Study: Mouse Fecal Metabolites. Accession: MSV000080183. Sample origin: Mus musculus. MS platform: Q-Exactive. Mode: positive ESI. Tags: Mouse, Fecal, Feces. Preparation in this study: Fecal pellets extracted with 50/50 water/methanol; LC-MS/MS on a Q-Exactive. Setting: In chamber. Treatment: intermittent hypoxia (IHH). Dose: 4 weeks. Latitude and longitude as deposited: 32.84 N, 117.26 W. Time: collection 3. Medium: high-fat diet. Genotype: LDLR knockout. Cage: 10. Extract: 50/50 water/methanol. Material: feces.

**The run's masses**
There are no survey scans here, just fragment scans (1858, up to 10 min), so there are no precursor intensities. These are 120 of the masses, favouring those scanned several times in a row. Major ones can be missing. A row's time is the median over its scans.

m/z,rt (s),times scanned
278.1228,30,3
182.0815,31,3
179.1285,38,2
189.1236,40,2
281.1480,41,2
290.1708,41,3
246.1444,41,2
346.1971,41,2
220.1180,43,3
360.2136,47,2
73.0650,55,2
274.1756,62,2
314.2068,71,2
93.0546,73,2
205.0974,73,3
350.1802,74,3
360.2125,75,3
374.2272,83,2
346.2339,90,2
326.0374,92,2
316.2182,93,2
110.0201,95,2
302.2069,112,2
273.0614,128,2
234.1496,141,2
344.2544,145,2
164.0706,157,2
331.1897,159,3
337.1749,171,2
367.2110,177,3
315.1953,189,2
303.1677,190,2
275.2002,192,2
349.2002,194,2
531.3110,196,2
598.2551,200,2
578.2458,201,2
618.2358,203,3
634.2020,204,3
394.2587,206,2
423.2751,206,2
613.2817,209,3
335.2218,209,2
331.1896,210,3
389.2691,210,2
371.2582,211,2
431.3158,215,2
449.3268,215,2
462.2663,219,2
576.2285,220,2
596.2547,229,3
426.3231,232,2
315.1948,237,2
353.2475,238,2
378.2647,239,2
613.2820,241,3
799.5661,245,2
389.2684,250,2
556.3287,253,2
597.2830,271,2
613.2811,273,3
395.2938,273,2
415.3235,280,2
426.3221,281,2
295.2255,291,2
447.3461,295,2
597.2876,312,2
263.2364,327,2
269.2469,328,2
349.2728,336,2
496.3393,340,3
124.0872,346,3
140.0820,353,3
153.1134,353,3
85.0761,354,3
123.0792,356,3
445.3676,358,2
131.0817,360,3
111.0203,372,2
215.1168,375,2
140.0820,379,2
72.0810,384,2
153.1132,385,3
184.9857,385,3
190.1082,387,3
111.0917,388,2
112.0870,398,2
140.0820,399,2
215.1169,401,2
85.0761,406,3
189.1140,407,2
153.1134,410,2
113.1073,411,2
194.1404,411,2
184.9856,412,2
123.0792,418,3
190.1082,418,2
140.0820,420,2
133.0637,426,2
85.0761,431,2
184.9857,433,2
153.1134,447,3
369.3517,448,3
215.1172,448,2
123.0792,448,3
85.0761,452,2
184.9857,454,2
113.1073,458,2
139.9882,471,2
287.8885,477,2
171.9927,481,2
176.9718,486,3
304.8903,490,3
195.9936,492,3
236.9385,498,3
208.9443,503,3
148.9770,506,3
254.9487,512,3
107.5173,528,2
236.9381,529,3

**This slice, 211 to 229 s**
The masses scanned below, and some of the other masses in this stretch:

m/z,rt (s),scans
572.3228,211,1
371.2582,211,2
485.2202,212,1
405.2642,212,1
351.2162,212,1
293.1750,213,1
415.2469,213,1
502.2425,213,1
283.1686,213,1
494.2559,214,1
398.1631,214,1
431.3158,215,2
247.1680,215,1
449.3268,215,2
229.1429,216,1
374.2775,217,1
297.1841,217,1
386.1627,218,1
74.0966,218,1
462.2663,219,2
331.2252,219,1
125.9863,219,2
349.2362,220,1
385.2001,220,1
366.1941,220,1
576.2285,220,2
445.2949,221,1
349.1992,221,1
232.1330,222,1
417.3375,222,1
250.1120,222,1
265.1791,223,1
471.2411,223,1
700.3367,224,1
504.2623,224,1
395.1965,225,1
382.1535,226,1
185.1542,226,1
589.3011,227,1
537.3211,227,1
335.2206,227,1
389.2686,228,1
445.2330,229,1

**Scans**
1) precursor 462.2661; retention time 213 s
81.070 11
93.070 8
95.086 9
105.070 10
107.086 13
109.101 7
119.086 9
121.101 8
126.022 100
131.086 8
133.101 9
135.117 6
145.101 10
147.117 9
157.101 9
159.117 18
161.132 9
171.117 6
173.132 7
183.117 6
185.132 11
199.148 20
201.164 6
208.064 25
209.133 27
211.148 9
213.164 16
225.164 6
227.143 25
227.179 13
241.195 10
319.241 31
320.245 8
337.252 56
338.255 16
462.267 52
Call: Tentative composition C26H40NO4S+. Estimated probability 0.64.
Fragment ions: 462.267: C26H40NO4S+ (precursor) | 337.252: C24H33O+ | 319.241: C24H31+ | 241.195: C18H25+ | 227.179: C17H23+ | 227.143: C16H19O+ | 225.164: C17H21+ | 213.164: C16H21+ | 211.148: C16H19+ | 209.133: C16H17+ | 208.064: C7H14NO4S+ | 201.164: C15H21+ | 199.148: C15H19+ | 185.132: C14H17+ | 183.117: C14H15+ | 173.132: C13H17+ | 171.117: C13H15+ | 161.132: C12H17+ | 159.117: C12H15+ | 157.101: C12H13+ | 147.117: C11H15+ | 145.101: C11H13+ | 135.117: C10H15+ | 133.101: C10H13+ | 131.086: C10H11+ | 126.022: C2H8NO3S+ | 121.101: C9H13+ | 119.086: C9H11+ | 109.101: C8H13+ | 107.086: C8H11+ | 105.070: C8H9+ | 95.086: C7H11+ | 93.070: C7H9+ | 81.070: C6H9+

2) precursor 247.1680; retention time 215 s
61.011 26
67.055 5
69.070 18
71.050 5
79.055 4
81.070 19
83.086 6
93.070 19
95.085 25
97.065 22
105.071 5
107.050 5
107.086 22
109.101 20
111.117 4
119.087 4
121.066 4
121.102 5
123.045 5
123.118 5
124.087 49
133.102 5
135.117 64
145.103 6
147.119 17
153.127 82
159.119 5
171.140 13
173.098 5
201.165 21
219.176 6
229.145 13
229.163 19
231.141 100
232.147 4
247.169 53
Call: The ion is C16H23O2+. Estimated probability 0.98.
Chance of each structure: 10-phenoxydecanoic acid, O=C(O)CCCCCCCCCOc1ccccc1 as [M+H-H2O]+, p=0.06 | C=CCCCCCCCC(=O)Oc1ccccc1 as [M+H]+ (in silico), p=0.05 | none of these, p=0.89
Fragment ions: 247.169: C16H23O2+ (precursor) | 201.165: C15H21+ (loss of CH2O2) | 153.127: C10H17O+ (loss of C6H6O) | 135.117: C10H15+ | 133.102: C10H13+ | 123.118: C9H15+ | 123.045: C7H7O2+ | 121.102: C9H13+ | 121.066: C8H9O+ | 119.087: C9H11+ | 111.117: C8H15+ | 109.101: C8H13+ | 107.086: C8H11+ | 107.050: C7H7O+ | 105.071: C8H9+ | 97.065: C6H9O+ | 95.085: C7H11+ | 93.070: C7H9+ | 83.086: C6H11+ | 81.070: C6H9+ | 79.055: C6H7+ | 71.050: C4H7O+ | 69.070: C5H9+ | 67.055: C5H7+

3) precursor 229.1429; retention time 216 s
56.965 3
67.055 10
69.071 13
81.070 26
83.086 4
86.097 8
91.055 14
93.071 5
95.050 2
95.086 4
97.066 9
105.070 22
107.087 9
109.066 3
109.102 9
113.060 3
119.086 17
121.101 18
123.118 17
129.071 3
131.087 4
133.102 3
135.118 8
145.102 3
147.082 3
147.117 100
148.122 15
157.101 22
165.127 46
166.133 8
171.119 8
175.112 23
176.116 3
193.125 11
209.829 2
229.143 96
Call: Likely the lipid FA 12:2;O2 (C12H20O4, [M+H]+). Estimated probability 0.76.
Fragment ions: 229.143: C12H21O4+ (precursor) | 175.112: C12H15O+ (loss of 3 H2O) | 165.127: C11H17O+ (loss of CH2O2 + H2O) | 157.101: C12H13+ | 147.117: C11H15+ | 135.118: C10H15+ (loss of C2H6O4) | 131.087: C10H11+ | 121.101: C9H13+ | 119.086: C9H11+ | 109.102: C8H13+ | 107.087: C8H11+ | 105.070: C8H9+ | 97.066: C6H9O+ | 95.086: C7H11+ | 93.071: C7H9+ | 91.055: C7H7+ | 81.070: C6H9+ | 69.071: C5H9+ | 67.055: C5H7+

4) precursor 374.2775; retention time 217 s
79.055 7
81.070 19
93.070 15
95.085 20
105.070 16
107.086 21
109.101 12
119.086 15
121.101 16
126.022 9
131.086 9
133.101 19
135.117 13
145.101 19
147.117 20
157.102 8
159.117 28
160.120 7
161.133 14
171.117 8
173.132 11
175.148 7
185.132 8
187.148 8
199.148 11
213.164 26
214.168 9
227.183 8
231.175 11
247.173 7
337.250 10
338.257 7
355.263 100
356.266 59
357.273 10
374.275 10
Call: The ion is C24H37O3+. The selected precursor is its M+1 isotope peak. Estimated probability 0.94.

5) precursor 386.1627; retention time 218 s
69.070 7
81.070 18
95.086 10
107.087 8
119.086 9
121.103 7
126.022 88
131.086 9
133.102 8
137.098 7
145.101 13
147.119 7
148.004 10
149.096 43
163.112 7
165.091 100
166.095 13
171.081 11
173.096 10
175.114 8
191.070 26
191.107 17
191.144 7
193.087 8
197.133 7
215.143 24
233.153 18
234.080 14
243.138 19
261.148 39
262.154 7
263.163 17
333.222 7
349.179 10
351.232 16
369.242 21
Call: Ion C18H28NO6S+, likely [M+H]+ of C18H27NO6S; structure open. Estimated probability 0.88.
Chance of each structure for C18H27NO6S [M+H]+: alpha-CEHC taurine, Cc1c(C)c2c(c(C)c1O)CCC(C)(CCC(=O)NCCS(=O)(=O)O)O2, p=0.32 | none of these, p=0.68
Fragment ions: 263.163: C16H23O3+ | 261.148: C16H21O3+ | 243.138: C16H19O2+ | 234.080: C9H16NO4S+ | 233.153: C15H21O2+ | 215.143: C15H19O+ | 197.133: C15H17+ | 193.087: C11H13O3+ | 191.144: C13H19O+ | 191.107: C12H15O2+ | 191.070: C11H11O3+ | 175.114: C9H19OS+ | 173.096: C12H13O+ | 171.081: C12H11O+ | 165.091: C10H13O2+ | 163.112: C11H15O+ | 149.096: C10H13O+ | 145.101: C11H13+ | 133.102: C10H13+ | 131.086: C10H11+ | 126.022: C2H8NO3S+ | 119.086: C9H11+ | 107.087: C8H11+ | 95.086: C7H11+ | 81.070: C6H9+ | 69.070: C5H9+

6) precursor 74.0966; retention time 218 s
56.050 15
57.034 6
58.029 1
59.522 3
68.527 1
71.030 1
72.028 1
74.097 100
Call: Tentative composition C4H12N+. A better scan would help confirm this.

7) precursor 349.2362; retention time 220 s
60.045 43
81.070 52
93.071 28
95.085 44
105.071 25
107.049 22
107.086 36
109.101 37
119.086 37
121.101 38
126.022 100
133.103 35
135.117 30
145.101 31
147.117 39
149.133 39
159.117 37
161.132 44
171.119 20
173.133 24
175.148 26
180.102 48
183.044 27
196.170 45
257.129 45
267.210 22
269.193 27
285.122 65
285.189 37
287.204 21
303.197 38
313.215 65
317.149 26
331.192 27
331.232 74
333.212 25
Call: The ion is C21H33O4+. Estimated probability 0.94.
Chance of each structure for C21H32O4 [M+H]+: Alfadolone, CC12CC(=O)C3C(CCC4CC(O)CCC43C)C1CCC2C(=O)CO, p=0.37 | CC(=O)C1(O)CCC2C3CCC4CC(O)CCC4(C)C3C(=O)CC21C, p=0.10 | none of these, p=0.53
Fragment ions: 313.215: C21H29O2+ (loss of 2 H2O) | 303.197: C19H27O3+ (loss of C2H6O) | 267.210: C20H27+ | 175.148: C13H19+ | 173.133: C13H17+ | 161.132: C12H17+ | 159.117: C12H15+ | 149.133: C11H17+ | 147.117: C11H15+ | 145.101: C11H13+ | 135.117: C10H15+ | 121.101: C9H13+ | 119.086: C9H11+ | 109.101: C8H13+ | 107.086: C8H11+ | 107.049: C7H7O+ | 105.071: C8H9+ | 95.085: C7H11+ | 93.071: C7H9+ | 81.070: C6H9+

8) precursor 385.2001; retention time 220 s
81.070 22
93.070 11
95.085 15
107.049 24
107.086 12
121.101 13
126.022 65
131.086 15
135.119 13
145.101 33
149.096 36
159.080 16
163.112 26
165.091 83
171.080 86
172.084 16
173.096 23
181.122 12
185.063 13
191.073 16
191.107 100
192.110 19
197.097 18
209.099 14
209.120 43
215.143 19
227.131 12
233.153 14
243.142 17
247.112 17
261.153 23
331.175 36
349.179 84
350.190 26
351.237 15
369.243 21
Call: Tentative composition C23H29O5+. Estimated probability 0.90.
Fragment ions: 350.190: C23H26O3+• | 349.179: C23H25O3+ (loss of 2 H2O) | 233.153: C15H21O2+ | 215.143: C15H19O+ | 197.097: C14H13O+ | 191.107: C12H15O2+ | 181.122: C11H17O2+ | 173.096: C12H13O+ | 171.080: C12H11O+ | 165.091: C10H13O2+ | 163.112: C11H15O+ | 159.080: C11H11O+ | 149.096: C10H13O+ | 145.101: C11H13+ | 131.086: C10H11+ | 121.101: C9H13+ | 107.086: C8H11+ | 107.049: C7H7O+ | 95.085: C7H11+ | 93.070: C7H9+ | 81.070: C6H9+

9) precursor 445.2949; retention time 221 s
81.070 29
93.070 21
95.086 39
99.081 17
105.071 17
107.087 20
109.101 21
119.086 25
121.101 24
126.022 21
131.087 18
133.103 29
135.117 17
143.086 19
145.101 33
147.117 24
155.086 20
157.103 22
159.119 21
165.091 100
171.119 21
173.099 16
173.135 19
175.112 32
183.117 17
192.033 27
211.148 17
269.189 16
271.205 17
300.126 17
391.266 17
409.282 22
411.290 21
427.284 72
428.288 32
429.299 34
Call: The ion is C27H41O5+. A better scan would help confirm this. Estimated probability 0.96.
Chance of each structure for C27H40O5 [M+H]+: CC(CC1CC(C)(O)C(=O)O1)C1CCC2C3=CC=C4CC(O)CC(O)C4(C)C3CCC21C, p=0.07 | calcitriol 26,23-lactone, C=C1C(=CC=C2CCCC3(C)C2CCC3C(C)CC2CC(C)(O)C(=O)O2)CC(O)CC1O, p=0.03 | none of these, p=0.90
Fragment ions: 427.284: C27H39O4+ (loss of H2O) | 391.266: C27H35O2+ (loss of 3 H2O) | 271.205: C19H27O+ | 269.189: C19H25O+ | 211.148: C16H19+ | 183.117: C14H15+ | 175.112: C12H15O+ | 165.091: C10H13O2+ | 155.086: C12H11+ | 147.117: C11H15+ | 145.101: C11H13+ | 143.086: C11H11+ | 135.117: C10H15+ | 121.101: C9H13+ | 119.086: C9H11+ | 109.101: C8H13+ | 107.087: C8H11+ | 105.071: C8H9+ | 99.081: C6H11O+ | 95.086: C7H11+ | 93.070: C7H9+ | 81.070: C6H9+

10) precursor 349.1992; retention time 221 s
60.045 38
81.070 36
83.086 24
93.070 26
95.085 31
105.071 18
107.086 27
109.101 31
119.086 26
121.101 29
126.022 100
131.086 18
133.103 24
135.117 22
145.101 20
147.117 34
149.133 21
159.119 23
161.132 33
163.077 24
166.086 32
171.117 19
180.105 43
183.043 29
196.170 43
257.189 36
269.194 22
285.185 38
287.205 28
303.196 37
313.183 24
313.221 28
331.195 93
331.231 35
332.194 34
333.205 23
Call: Tentative composition C20H29O5+.

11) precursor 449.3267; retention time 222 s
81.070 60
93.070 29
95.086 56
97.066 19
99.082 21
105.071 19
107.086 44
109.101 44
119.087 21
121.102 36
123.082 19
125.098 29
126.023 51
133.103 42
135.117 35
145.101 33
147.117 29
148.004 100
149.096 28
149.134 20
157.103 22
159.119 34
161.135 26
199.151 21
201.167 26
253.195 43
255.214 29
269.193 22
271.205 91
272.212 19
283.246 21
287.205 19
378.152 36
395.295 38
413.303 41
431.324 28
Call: Tentative composition C27H45O5+.

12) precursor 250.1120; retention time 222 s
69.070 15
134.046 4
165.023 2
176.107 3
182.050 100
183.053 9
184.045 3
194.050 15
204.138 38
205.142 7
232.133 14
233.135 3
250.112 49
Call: Tentatively N-(3-methylbut-2-enyl)-2-methylsulfanyl-7H-purin-6-amine, CSc1nc(NCC=C(C)C)c2[nH]cnc2n1 (C11H15N5S, [M+H]+). Estimated probability 0.69.
Chance of each structure for C11H15N5S [M+H]+: N-(3-methylbut-2-enyl)-2-methylsulfanyl-7H-purin-6-amine, CSc1nc(NCC=C(C)C)c2[nH]cnc2n1, p=0.69 | none of these, p=0.31
Fragment ions: 250.112: C11H16N5S+ (precursor) | 204.138: C11H16N4+• | 194.050: C7H8N5S+ (loss of C4H8) | 182.050: C6H8N5S+ (loss of C5H8) | 69.070: C5H9+

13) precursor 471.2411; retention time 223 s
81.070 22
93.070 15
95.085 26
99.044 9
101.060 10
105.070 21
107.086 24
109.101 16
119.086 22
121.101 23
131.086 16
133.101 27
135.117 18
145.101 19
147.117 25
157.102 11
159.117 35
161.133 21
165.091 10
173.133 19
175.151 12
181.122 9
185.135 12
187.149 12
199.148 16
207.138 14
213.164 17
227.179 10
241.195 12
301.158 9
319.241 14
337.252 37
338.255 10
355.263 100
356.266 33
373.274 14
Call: Tentative composition C24H39O7S+. Estimated probability 0.74.
Fragment ions: 373.274: C24H37O3+ (loss of H2O4S) | 241.195: C18H25+ | 227.179: C17H23+ | 213.164: C16H21+ | 207.138: C13H19O2+ | 199.148: C15H19+ | 187.149: C14H19+ | 185.135: C11H21S+ | 181.122: C11H17O2+ | 175.151: C10H23S+ | 173.133: C13H17+ | 165.091: C10H13O2+ | 161.133: C12H17+ | 159.117: C12H15+ | 157.102: C12H13+ | 147.117: C11H15+ | 145.101: C11H13+ | 135.117: C10H15+ | 133.101: C10H13+ | 131.086: C10H11+ | 121.101: C9H13+ | 119.086: C9H11+ | 109.101: C8H13+ | 107.086: C8H11+ | 105.070: C8H9+ | 101.060: C5H9O2+ | 99.044: C5H7O2+ | 95.085: C7H11+ | 93.070: C7H9+ | 81.070: C6H9+

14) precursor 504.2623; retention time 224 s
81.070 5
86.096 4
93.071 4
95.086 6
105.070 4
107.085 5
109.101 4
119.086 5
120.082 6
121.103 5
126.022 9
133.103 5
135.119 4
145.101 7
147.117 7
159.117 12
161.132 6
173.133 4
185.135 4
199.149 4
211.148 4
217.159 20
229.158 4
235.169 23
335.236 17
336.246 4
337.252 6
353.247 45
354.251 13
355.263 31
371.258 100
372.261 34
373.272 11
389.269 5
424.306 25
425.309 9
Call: The ion is C24H42NO8S+. A better scan would help confirm this.

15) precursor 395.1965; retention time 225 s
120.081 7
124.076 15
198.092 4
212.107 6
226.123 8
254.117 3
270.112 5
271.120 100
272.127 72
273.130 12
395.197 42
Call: Tentative composition C23H27N2O4+. Estimated probability 0.81.
Fragment ions: 395.197: C23H27N2O4+ (precursor) | 272.127: C16H18NO3+ | 271.120: C16H17NO3+• | 270.112: C16H16NO3+ | 226.123: C15H16NO+ | 212.107: C14H14NO+ | 198.092: C13H12NO+ | 124.076: C7H10NO+ | 120.081: C8H10N+

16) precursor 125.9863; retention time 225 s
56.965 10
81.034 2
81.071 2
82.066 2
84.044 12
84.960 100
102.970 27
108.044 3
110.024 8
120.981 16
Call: Probably not a sample metabolite as such: calcium adduct ion, CaC3H4NO2+. Estimated probability 0.65.

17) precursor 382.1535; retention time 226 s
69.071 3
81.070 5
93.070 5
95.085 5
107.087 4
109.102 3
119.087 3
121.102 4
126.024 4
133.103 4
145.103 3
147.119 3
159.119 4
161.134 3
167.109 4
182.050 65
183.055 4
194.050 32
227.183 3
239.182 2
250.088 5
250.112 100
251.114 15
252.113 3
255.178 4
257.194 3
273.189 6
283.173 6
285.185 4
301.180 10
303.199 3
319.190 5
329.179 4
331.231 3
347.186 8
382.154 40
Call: [M+H]+ of C16H23N5O4S, probably CSc1nc(NCC=C(C)C)c2ncn(C3OC(CO)C(O)C3O)c2n1. Estimated probability 0.72.
Chance of each structure for C16H23N5O4S [M+H]+: CSc1nc(NCC=C(C)C)c2ncn(C3OC(CO)C(O)C3O)c2n1, p=0.72 | none of these, p=0.28
Fragment ions: 382.154: C16H24N5O4S+ (precursor) | 250.112: C11H16N5S+ | 194.050: C7H8N5S+ | 182.050: C6H8N5S+ | 107.087: C8H11+ | 95.085: C7H11+ | 93.070: C7H9+ | 81.070: C6H9+

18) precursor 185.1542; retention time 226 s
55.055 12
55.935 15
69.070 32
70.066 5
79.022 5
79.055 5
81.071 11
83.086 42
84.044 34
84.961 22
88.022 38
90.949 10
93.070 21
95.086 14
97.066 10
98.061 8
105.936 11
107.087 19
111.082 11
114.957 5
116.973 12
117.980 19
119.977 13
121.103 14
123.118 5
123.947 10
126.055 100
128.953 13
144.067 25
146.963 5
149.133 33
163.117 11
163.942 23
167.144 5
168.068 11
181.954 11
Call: Ion C11H21O2+, likely [M+H]+ of C11H20O2; structure open. Much of the strong signal is not assigned to this ion.

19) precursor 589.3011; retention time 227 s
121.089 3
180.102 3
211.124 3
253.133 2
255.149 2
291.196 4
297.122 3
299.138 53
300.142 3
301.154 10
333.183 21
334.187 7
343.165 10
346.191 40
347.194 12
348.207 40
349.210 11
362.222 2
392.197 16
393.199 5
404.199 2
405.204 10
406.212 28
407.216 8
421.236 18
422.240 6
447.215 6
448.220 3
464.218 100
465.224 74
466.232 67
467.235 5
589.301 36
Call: Ion C33H41N4O6+, likely [M+H]+ of C33H40N4O6; structure open. Estimated probability 0.86.
Chance of each structure for C33H40N4O6 [M+H]+: CC=C1C(=CC2=NC(=Cc3[nH]c(CC4NC(=O)C(CC)=C4C)c(C)c3CCC(=O)O)C(CCC(=O)O)=C2C)NC(=O)C1C (in silico), p=0.13 | none of these, p=0.87
Fragment ions: 589.301: C33H41N4O6+ (precursor) | 466.232: C26H32N3O5+ | 465.224: C28H33O6+ | 464.218: C26H30N3O5+ | 447.215: C28H31O5+ | 406.212: C24H28N3O3+ | 392.197: C23H26N3O3+ | 348.207: C22H26N3O+ | 346.191: C22H24N3O+ | 343.165: C19H23N2O4+ | 301.154: C17H21N2O3+ | 299.138: C17H19N2O3+

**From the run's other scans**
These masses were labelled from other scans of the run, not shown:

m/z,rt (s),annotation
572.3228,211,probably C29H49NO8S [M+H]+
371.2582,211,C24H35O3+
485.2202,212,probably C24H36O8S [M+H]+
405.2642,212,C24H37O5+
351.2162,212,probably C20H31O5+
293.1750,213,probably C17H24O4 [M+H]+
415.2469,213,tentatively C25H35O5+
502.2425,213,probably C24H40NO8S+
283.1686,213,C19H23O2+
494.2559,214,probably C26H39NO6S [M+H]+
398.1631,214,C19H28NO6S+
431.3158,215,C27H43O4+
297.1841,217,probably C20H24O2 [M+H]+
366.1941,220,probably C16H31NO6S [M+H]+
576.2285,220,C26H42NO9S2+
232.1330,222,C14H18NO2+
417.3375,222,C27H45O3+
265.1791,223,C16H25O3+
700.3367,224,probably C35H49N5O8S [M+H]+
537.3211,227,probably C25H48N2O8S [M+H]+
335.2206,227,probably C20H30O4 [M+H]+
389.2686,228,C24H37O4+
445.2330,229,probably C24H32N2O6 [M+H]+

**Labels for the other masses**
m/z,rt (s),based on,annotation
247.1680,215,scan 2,C16H23O2+
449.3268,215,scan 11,tentatively C27H45O5+
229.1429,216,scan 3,"likely FA 12:2;O2, C12H20O4 [M+H]+"
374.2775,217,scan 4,perhaps an isotope peak of C24H37O3+
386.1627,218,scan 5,probably C18H27NO6S [M+H]+
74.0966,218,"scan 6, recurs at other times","tentatively C4H12N+ (perhaps background, or a peak's tail)"
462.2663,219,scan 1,tentatively C26H40NO4S+
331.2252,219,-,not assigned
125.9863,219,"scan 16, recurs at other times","probably a calcium adduct ion (perhaps background, or a peak's tail)"
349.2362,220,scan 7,C21H33O4+
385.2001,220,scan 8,tentatively C23H29O5+
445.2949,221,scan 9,probably C27H41O5+
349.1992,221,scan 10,tentatively C20H29O5+
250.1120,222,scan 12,"tentatively N-(3-methylbut-2-enyl)-2-methylsulfanyl-7H-purin-6-amine, C11H15N5S [M+H]+"
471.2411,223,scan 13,tentatively C24H39O7S+
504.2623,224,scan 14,probably C24H42NO8S+
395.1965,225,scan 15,tentatively C23H27N2O4+
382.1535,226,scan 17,"likely CSc1nc(NCC=C(C)C)c2ncn(C3OC(CO)C(O)C3O)c2n1, C16H23N5O4S [M+H]+"
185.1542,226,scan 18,probably C11H20O2 [M+H]+ (the spectrum may be mixed)
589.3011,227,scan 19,probably C33H40N4O6 [M+H]+